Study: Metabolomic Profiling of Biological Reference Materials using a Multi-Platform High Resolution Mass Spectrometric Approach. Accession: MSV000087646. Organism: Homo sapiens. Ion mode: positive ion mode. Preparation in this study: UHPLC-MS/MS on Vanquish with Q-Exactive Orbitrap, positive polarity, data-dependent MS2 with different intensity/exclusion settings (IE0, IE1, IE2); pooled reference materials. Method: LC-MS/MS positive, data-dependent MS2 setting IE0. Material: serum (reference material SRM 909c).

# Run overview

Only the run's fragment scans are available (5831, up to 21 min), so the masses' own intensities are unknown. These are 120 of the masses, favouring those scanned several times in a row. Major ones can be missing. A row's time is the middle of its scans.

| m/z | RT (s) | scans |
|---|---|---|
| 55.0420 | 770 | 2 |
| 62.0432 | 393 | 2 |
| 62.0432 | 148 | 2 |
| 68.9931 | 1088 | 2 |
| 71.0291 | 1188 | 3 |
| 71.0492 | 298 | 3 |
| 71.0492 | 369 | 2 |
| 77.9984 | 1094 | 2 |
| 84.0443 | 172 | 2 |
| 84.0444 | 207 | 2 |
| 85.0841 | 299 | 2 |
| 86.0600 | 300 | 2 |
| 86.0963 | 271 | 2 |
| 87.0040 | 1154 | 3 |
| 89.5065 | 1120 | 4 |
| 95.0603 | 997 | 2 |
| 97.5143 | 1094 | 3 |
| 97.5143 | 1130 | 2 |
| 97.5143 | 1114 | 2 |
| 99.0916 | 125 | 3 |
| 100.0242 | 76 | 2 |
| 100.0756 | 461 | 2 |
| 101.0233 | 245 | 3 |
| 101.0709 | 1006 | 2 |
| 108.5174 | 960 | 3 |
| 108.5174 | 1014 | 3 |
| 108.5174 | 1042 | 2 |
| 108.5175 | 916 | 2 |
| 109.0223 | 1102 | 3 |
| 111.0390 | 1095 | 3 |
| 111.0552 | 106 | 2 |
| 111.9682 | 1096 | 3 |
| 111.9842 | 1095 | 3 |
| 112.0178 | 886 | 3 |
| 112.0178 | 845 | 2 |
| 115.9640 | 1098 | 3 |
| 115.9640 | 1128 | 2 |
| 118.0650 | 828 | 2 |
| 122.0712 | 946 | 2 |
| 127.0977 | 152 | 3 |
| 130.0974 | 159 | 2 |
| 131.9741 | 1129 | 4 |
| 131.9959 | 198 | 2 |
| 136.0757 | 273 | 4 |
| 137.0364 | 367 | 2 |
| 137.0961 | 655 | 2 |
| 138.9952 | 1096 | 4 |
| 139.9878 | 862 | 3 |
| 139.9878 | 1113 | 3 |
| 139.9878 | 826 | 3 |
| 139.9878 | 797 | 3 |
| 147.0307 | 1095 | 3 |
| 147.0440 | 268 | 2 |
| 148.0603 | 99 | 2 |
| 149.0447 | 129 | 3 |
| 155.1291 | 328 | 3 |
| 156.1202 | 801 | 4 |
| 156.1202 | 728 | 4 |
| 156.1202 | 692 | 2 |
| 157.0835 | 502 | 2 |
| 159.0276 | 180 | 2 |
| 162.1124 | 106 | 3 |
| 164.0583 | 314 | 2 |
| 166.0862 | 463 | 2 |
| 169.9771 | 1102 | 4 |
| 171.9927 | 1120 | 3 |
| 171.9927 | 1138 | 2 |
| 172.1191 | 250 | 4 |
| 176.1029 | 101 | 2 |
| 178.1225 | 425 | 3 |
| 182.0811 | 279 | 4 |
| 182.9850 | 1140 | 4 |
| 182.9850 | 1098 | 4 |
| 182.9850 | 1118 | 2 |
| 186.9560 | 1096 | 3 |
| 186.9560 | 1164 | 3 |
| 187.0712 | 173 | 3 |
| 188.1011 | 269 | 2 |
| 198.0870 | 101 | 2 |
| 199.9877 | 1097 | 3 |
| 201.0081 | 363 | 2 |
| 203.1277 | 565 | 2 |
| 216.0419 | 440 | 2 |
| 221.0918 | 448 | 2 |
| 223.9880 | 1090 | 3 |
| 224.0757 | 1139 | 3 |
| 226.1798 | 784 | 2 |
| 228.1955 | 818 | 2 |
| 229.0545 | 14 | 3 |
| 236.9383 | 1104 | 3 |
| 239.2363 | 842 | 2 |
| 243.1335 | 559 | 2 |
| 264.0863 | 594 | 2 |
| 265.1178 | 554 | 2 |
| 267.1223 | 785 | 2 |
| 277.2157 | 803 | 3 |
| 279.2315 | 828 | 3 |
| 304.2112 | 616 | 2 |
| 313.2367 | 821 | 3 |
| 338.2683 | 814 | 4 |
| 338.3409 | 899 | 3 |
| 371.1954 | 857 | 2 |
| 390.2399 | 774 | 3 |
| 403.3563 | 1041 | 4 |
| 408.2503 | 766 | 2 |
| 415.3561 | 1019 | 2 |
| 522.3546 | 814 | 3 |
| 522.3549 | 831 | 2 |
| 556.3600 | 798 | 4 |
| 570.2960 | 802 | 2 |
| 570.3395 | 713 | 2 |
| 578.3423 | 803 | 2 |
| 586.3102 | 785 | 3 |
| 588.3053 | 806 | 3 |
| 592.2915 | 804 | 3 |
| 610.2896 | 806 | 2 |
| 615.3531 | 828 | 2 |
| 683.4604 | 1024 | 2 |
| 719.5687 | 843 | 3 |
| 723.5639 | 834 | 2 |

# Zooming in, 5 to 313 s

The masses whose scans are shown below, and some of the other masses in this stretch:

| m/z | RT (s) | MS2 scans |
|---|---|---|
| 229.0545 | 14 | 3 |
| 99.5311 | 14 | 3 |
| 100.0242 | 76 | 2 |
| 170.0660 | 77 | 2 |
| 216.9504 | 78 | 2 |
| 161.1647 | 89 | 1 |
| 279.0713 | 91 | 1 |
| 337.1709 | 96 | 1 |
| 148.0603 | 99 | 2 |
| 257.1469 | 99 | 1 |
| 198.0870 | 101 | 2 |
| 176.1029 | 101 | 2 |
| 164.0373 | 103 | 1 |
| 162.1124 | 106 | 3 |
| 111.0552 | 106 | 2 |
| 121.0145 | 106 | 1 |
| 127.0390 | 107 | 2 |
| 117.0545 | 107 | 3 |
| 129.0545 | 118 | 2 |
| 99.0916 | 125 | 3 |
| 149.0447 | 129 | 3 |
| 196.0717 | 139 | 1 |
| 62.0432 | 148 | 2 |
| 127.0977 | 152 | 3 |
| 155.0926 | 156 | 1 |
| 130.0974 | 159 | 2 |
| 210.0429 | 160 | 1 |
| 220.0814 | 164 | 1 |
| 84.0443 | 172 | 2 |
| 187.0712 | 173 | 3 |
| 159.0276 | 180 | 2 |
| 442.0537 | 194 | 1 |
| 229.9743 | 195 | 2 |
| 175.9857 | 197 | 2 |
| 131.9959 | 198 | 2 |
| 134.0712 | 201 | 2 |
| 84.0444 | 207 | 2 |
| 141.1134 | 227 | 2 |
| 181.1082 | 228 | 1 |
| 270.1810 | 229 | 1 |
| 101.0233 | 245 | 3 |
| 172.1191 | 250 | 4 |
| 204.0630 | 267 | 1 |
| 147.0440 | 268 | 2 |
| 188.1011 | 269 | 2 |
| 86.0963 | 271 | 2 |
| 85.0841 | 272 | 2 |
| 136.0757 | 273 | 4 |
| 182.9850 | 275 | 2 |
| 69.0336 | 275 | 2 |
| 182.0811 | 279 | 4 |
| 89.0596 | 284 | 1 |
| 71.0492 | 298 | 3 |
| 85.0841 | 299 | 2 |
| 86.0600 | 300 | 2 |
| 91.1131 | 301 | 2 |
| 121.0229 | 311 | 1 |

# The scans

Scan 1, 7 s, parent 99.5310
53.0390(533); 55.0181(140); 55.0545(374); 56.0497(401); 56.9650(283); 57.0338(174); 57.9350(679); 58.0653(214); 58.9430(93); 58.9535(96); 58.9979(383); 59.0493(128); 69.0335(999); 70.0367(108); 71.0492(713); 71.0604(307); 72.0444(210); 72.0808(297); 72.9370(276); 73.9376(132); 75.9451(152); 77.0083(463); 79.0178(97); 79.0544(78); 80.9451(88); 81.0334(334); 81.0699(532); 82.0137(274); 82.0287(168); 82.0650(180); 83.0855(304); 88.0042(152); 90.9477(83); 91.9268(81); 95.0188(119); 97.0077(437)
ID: No annotation.

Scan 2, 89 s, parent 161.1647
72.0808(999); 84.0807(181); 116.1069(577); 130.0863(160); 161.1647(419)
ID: Tentatively 2-[2-(dimethylamino)ethoxy]-N,N-dimethylethanamine, CN(C)CCOCCN(C)C (C8H20N2O, [M+H]+). Confidence 0.66. Class: Organonitrogen compounds.
Structure candidates for C8H20N2O [M+H]+, most likely first: 2-[2-(dimethylamino)ethoxy]-N,N-dimethylethanamine, CN(C)CCOCCN(C)C 66%; none of these 34%
Peak formulas, by exact mass: 72.0808: C4H10N+; 84.0807: C5H10N+; 116.1069: C6H14NO+; 161.1647: C8H21N2O+ (precursor)

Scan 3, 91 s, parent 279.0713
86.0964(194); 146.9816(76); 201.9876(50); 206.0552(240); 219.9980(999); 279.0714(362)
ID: C7H17N2NaO6P+; most likely C7H17N2O6P as [M+Na]+. No structure assigned. Confidence 0.98.
Structure candidates for C7H17N2O6P [M+Na]+, most likely first: C[N+](C)(C)CCOP(=O)([O-])OCC(=O)NO (in silico) 10%; none of these 90%
Peak formulas, by exact mass: 86.0964: C5H12N+; 146.9816: C2H5NaO4P+; 206.0552: C5H14NNaO4P+; 219.9980: C4H8NNaO6P+; 279.0714: C7H17N2NaO6P+ (precursor)

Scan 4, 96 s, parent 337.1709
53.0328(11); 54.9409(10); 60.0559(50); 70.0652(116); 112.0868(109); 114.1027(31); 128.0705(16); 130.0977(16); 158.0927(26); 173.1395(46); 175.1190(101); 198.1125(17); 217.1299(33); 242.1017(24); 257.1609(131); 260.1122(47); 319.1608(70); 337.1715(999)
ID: C12H25N4O7+; most likely C12H24N4O7 as [M+H]+. No structure assigned. Confidence 0.97.
Structure candidates for C12H24N4O7 [M+H]+, most likely first: N2-Fructopyranosylarginine, N=C(N)NCCCC(NCC1(O)OCC(O)C(O)C1O)C(=O)O 22%; NC(N)=NCCCC(NCC(=O)C(O)C(O)C(O)CO)C(=O)O 9%; NC(N)=NCCCC(NC1C(O)OC(CO)C(O)C1O)C(=O)O 5%; none of these 64%
Peak formulas, by exact mass: 70.0652: C4H8N+; 112.0868: C5H10N3+; 114.1027: C5H12N3+; 128.0705: C6H10NO2+; 130.0977: C5H12N3O+; 158.0927: C6H12N3O2+; 173.1395: C7H17N4O+; 175.1190: C6H15N4O2+; 198.1125: C10H16NO3+; 217.1299: C8H17N4O3+; 242.1017: C11H16NO5+; 257.1609: C11H21N4O3+; 260.1122: C11H18NO6+; 319.1608: C12H23N4O6+; 337.1715: C12H25N4O7+ (precursor)

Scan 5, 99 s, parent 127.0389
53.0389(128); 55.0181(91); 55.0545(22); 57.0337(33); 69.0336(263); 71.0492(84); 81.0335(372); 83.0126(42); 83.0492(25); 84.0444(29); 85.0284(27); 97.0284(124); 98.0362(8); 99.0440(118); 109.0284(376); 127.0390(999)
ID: Level 3: related to the [M+H-H2O]+ ion of Monomethyl glutaric acid, COC(=O)CCCC(=O)O, with -H2 (-2.0157 Da). That gives C6H7O3+. The link is tentative.
Peak formulas, by exact mass: 53.0389: C4H5+; 55.0181: C3H3O+; 55.0545: C4H7+; 57.0337: C3H5O+; 69.0336: C4H5O+; 71.0492: C4H7O+; 81.0335: C5H5O+; 83.0126: C4H3O2+; 83.0492: C5H7O+; 85.0284: C4H5O2+; 97.0284: C5H5O2+; 99.0440: C5H7O2+; 109.0284: C6H5O2+; 127.0390: C6H7O3+ (precursor)

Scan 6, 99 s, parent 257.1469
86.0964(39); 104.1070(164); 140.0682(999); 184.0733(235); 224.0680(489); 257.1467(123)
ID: Composition C10H22N2NaO4+; not identified further. Confidence 0.96. Class: Carboxylic acids and derivatives.
Peak formulas, by exact mass: 104.1070: C5H14NO+; 140.0682: C5H11NNaO2+; 257.1467: C10H22N2NaO4+ (precursor)

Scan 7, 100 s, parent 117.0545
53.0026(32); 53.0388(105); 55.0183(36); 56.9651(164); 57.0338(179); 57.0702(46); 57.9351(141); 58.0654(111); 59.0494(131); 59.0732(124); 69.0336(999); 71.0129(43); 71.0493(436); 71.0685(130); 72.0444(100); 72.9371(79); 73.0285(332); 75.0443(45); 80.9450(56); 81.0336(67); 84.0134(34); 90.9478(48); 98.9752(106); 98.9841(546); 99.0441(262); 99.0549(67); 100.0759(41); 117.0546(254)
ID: Composition C5H9O3+; not identified further. Confidence 1.00.
Peak formulas, by exact mass: 53.0388: C4H5+; 57.0338: C3H5O+; 59.0494: C3H7O+; 69.0336: C4H5O+; 71.0129: C3H3O2+; 71.0493: C4H7O+; 73.0285: C3H5O2+; 75.0443: C3H7O2+; 81.0336: C5H5O+; 99.0441: C5H7O2+; 117.0546: C5H9O3+ (precursor)

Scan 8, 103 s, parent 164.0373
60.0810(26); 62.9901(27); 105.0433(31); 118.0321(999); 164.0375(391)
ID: Composition C5H10NO3S+; not identified further. Confidence 1.00. Class: Carboxylic acids and derivatives.
Structure candidates for C5H9NO3S [M+H]+, most likely first: 1-oxo-1,4-thiazinane-3-carboxylic acid, O=C(O)C1C[S+]([O-])CCN1 7%; 2-amino-4-formylsulfanylbutanoic acid, NC(CCSC=O)C(=O)O 5%; none of these 88%
Peak formulas, by exact mass: 118.0321: C4H8NOS+; 164.0375: C5H10NO3S+ (precursor)

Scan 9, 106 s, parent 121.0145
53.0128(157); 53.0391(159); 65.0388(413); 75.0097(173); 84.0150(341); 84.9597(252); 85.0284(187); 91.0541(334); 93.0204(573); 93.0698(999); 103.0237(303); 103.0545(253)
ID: Neutral losses: CO to 93.0204, CH2O2 to 75.0097. Fragments with one fitting formula: 53.0128 C2HN2+.

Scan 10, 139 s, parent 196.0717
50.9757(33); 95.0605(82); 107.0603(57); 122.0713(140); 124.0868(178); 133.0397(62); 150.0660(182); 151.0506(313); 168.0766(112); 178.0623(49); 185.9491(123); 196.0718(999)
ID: C8H10N3O3+; most likely C8H9N3O3 as [M+H]+. No structure assigned. Confidence 0.78. Class: Carboxylic acids and derivatives.
Peak formulas, by exact mass: 95.0605: C5H7N2+; 107.0603: C6H7N2+; 122.0713: C6H8N3+; 124.0868: C6H10N3+; 133.0397: C7H5N2O+; 150.0660: C7H8N3O+; 151.0506: C7H7N2O2+; 168.0766: C7H10N3O2+; 196.0718: C8H10N3O3+ (precursor)

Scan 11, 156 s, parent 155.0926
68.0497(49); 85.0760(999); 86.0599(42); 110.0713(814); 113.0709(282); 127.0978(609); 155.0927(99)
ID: C6H11N4O+; most likely C6H10N4O as [M+H]+. No structure assigned. Confidence 0.73.
Peak formulas, by exact mass: 68.0497: C4H6N+; 85.0760: C4H9N2+; 86.0599: C4H8NO+; 110.0713: C5H8N3+; 113.0709: C5H9N2O+; 127.0978: C5H11N4+; 155.0927: C6H11N4O+ (precursor)

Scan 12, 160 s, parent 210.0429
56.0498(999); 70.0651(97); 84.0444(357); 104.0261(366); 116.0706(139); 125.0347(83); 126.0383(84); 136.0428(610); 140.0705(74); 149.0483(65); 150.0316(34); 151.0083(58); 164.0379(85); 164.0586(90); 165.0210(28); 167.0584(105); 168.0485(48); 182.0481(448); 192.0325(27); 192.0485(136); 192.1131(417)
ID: C6H12NO5S+; most likely C6H11NO5S as [M+H]+. No structure assigned. Confidence 0.96. Class: Carboxylic acids and derivatives.
Structure candidates for C6H11NO5S [M+H]+, most likely first: 2-formamido-4-methylsulfonylbutanoic acid, CS(=O)(=O)CCC(NC=O)C(=O)O (in silico) 22%; none of these 78%
Peak formulas, by exact mass: 56.0498: C3H6N+; 70.0651: C4H8N+; 84.0444: C4H6NO+; 116.0706: C5H10NO2+; 136.0428: C4H10NO2S+; 164.0379: C5H10NO3S+; 182.0481: C5H12NO4S+

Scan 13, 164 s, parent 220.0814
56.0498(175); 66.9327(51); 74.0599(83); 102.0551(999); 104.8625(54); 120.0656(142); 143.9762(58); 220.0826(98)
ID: Tentatively O-succinyl-homoserine, NC(CCOC(=O)CCC(=O)O)C(=O)O (C8H13NO6, [M+H]+). Confidence 0.54. Class: Carboxylic acids and derivatives.
Structure candidates for C8H13NO6 [M+H]+, most likely first: O-succinyl-homoserine, NC(CCOC(=O)CCC(=O)O)C(=O)O 54%; NC(CCO)C(=O)OC(=O)CCC(=O)O (in silico) 3%; NC(CCOCCC(=O)C(=O)O)C(=O)O (in silico) 3%; none of these 40%
Peak formulas, by exact mass: 56.0498: C3H6N+; 74.0599: C3H8NO+; 102.0551: C4H8NO2+; 120.0656: C4H10NO3+; 220.0826: C8H14NO6+ (precursor)

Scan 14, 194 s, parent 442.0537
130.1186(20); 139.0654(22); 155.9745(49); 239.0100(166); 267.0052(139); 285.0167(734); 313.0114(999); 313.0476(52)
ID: Neutral losses: C5H7NO3 to 313.0114. Tentative formulas, best first: C19H21ClNO5S2+, score 0.18.

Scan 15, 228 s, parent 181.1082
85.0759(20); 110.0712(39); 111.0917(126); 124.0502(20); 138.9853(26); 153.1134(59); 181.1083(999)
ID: Composition C8H13N4O+; not identified further. Confidence 0.99.
Peak formulas, by exact mass: 85.0759: C4H9N2+; 110.0712: C5H8N3+; 111.0917: C6H11N2+; 124.0502: C5H6N3O+; 153.1134: C7H13N4+; 181.1083: C8H13N4O+ (precursor)

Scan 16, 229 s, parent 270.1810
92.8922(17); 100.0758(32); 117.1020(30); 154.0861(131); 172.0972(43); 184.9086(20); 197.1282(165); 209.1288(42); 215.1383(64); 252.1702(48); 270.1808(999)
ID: Composition C13H24N3O3+; not identified further. Confidence 0.93.
Peak formulas, by exact mass: 100.0758: C5H10NO+; 117.1020: C5H13N2O+; 154.0861: C8H12NO2+; 172.0972: C8H14NO3+; 197.1282: C10H17N2O2+; 209.1288: C11H17N2O2+; 215.1383: C10H19N2O3+; 252.1702: C13H22N3O2+; 270.1808: C13H24N3O3+ (precursor)

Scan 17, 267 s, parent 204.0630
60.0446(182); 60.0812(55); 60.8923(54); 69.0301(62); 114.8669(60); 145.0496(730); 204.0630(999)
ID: C9H11NNaO3+; most likely C9H11NO3 as [M+Na]+. No structure assigned. Confidence 0.95.
Structure candidates for C9H11NO3 [M+Na]+, most likely first: Styramate, NC(=O)OCC(O)c1ccccc1 10%; none of these 90%
Peak formulas, by exact mass: 60.0446: C2H6NO+; 69.0301: C2H6NaO+; 145.0496: C7H8NNaO+•; 204.0630: C9H11NNaO3+ (precursor)

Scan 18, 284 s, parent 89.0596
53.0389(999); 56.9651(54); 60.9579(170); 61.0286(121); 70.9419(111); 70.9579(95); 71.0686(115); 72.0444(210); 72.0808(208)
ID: C4H9O2+; most likely C4H8O2 as [M+H]+. No structure assigned. Confidence 0.96. Class: Organooxygen compounds.
Structure candidates for C4H8O2 [M+H]+, most likely first: cyclobutane-1,2-diol, OC1CCC1O 14%; cyclobutane-1,3-diol, OC1CC(O)C1 6%; 3-methylcyclopropane-1,2-diol, CC1C(O)C1O 3%; none of these 77%
Peak formulas, by exact mass: 53.0389: C4H5+; 61.0286: C2H5O2+

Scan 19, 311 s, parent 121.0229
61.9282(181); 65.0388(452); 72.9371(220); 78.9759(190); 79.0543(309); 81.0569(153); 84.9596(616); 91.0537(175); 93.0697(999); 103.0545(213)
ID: Neutral losses: C3H6 to 78.9759.

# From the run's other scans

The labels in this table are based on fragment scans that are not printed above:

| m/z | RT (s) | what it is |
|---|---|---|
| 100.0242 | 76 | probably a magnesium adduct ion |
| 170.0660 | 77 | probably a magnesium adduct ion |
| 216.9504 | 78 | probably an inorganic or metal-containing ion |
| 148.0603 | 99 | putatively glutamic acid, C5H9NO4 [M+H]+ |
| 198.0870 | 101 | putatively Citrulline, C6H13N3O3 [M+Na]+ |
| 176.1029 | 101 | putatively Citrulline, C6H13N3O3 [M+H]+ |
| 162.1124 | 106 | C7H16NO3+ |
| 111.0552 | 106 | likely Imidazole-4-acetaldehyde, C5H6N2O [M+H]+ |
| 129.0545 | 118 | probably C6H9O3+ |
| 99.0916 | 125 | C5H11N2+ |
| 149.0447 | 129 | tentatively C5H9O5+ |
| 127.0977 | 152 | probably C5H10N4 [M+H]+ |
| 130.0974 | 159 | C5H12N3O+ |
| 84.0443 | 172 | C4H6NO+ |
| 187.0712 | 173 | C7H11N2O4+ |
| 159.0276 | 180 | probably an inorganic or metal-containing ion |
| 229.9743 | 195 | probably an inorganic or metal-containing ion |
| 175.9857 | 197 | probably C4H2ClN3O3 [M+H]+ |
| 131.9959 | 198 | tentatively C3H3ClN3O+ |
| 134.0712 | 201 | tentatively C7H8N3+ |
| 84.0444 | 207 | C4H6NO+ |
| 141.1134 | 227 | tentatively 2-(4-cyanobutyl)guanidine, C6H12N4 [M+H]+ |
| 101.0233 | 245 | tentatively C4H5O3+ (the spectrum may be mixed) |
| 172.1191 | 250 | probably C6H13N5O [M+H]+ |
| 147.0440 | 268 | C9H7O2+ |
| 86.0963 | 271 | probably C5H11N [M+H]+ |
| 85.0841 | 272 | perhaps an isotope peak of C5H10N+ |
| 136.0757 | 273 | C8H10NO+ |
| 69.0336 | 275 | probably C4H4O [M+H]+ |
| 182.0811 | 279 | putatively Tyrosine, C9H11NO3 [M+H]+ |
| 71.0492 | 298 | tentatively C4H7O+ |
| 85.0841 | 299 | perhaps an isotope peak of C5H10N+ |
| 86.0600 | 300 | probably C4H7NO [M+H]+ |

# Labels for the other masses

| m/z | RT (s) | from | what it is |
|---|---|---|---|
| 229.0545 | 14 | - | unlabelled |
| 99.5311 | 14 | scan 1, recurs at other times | unlabelled (perhaps background, or a peak's tail) |
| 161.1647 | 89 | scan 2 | tentatively 2-[2-(dimethylamino)ethoxy]-N,N-dimethylethanamine, C8H20N2O [M+H]+, usually a lab contaminant |
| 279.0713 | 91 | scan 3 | probably C7H17N2O6P [M+Na]+ |
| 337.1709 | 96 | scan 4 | probably C12H24N4O7 [M+H]+ |
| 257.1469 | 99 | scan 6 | C10H22N2NaO4+ |
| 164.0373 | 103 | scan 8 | C5H10NO3S+ |
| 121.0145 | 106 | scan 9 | unlabelled |
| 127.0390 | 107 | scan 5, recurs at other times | C6H7O3+ (perhaps background, or a peak's tail) |
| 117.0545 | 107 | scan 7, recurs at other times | C5H9O3+ (perhaps background, or a peak's tail) |
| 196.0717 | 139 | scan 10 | probably C8H9N3O3 [M+H]+ |
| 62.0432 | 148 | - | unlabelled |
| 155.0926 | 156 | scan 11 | probably C6H10N4O [M+H]+ |
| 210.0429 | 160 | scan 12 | probably C6H11NO5S [M+H]+ |
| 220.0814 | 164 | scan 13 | tentatively O-succinyl-homoserine, C8H13NO6 [M+H]+ |
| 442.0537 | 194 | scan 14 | unlabelled |
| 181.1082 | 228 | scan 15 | C8H13N4O+ |
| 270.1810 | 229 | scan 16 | C13H24N3O3+ |
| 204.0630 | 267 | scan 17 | probably C9H11NO3 [M+Na]+ |
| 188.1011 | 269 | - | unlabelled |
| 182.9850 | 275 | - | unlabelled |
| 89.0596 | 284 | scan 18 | probably C4H8O2 [M+H]+ |
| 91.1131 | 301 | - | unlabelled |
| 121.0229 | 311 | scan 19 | unlabelled |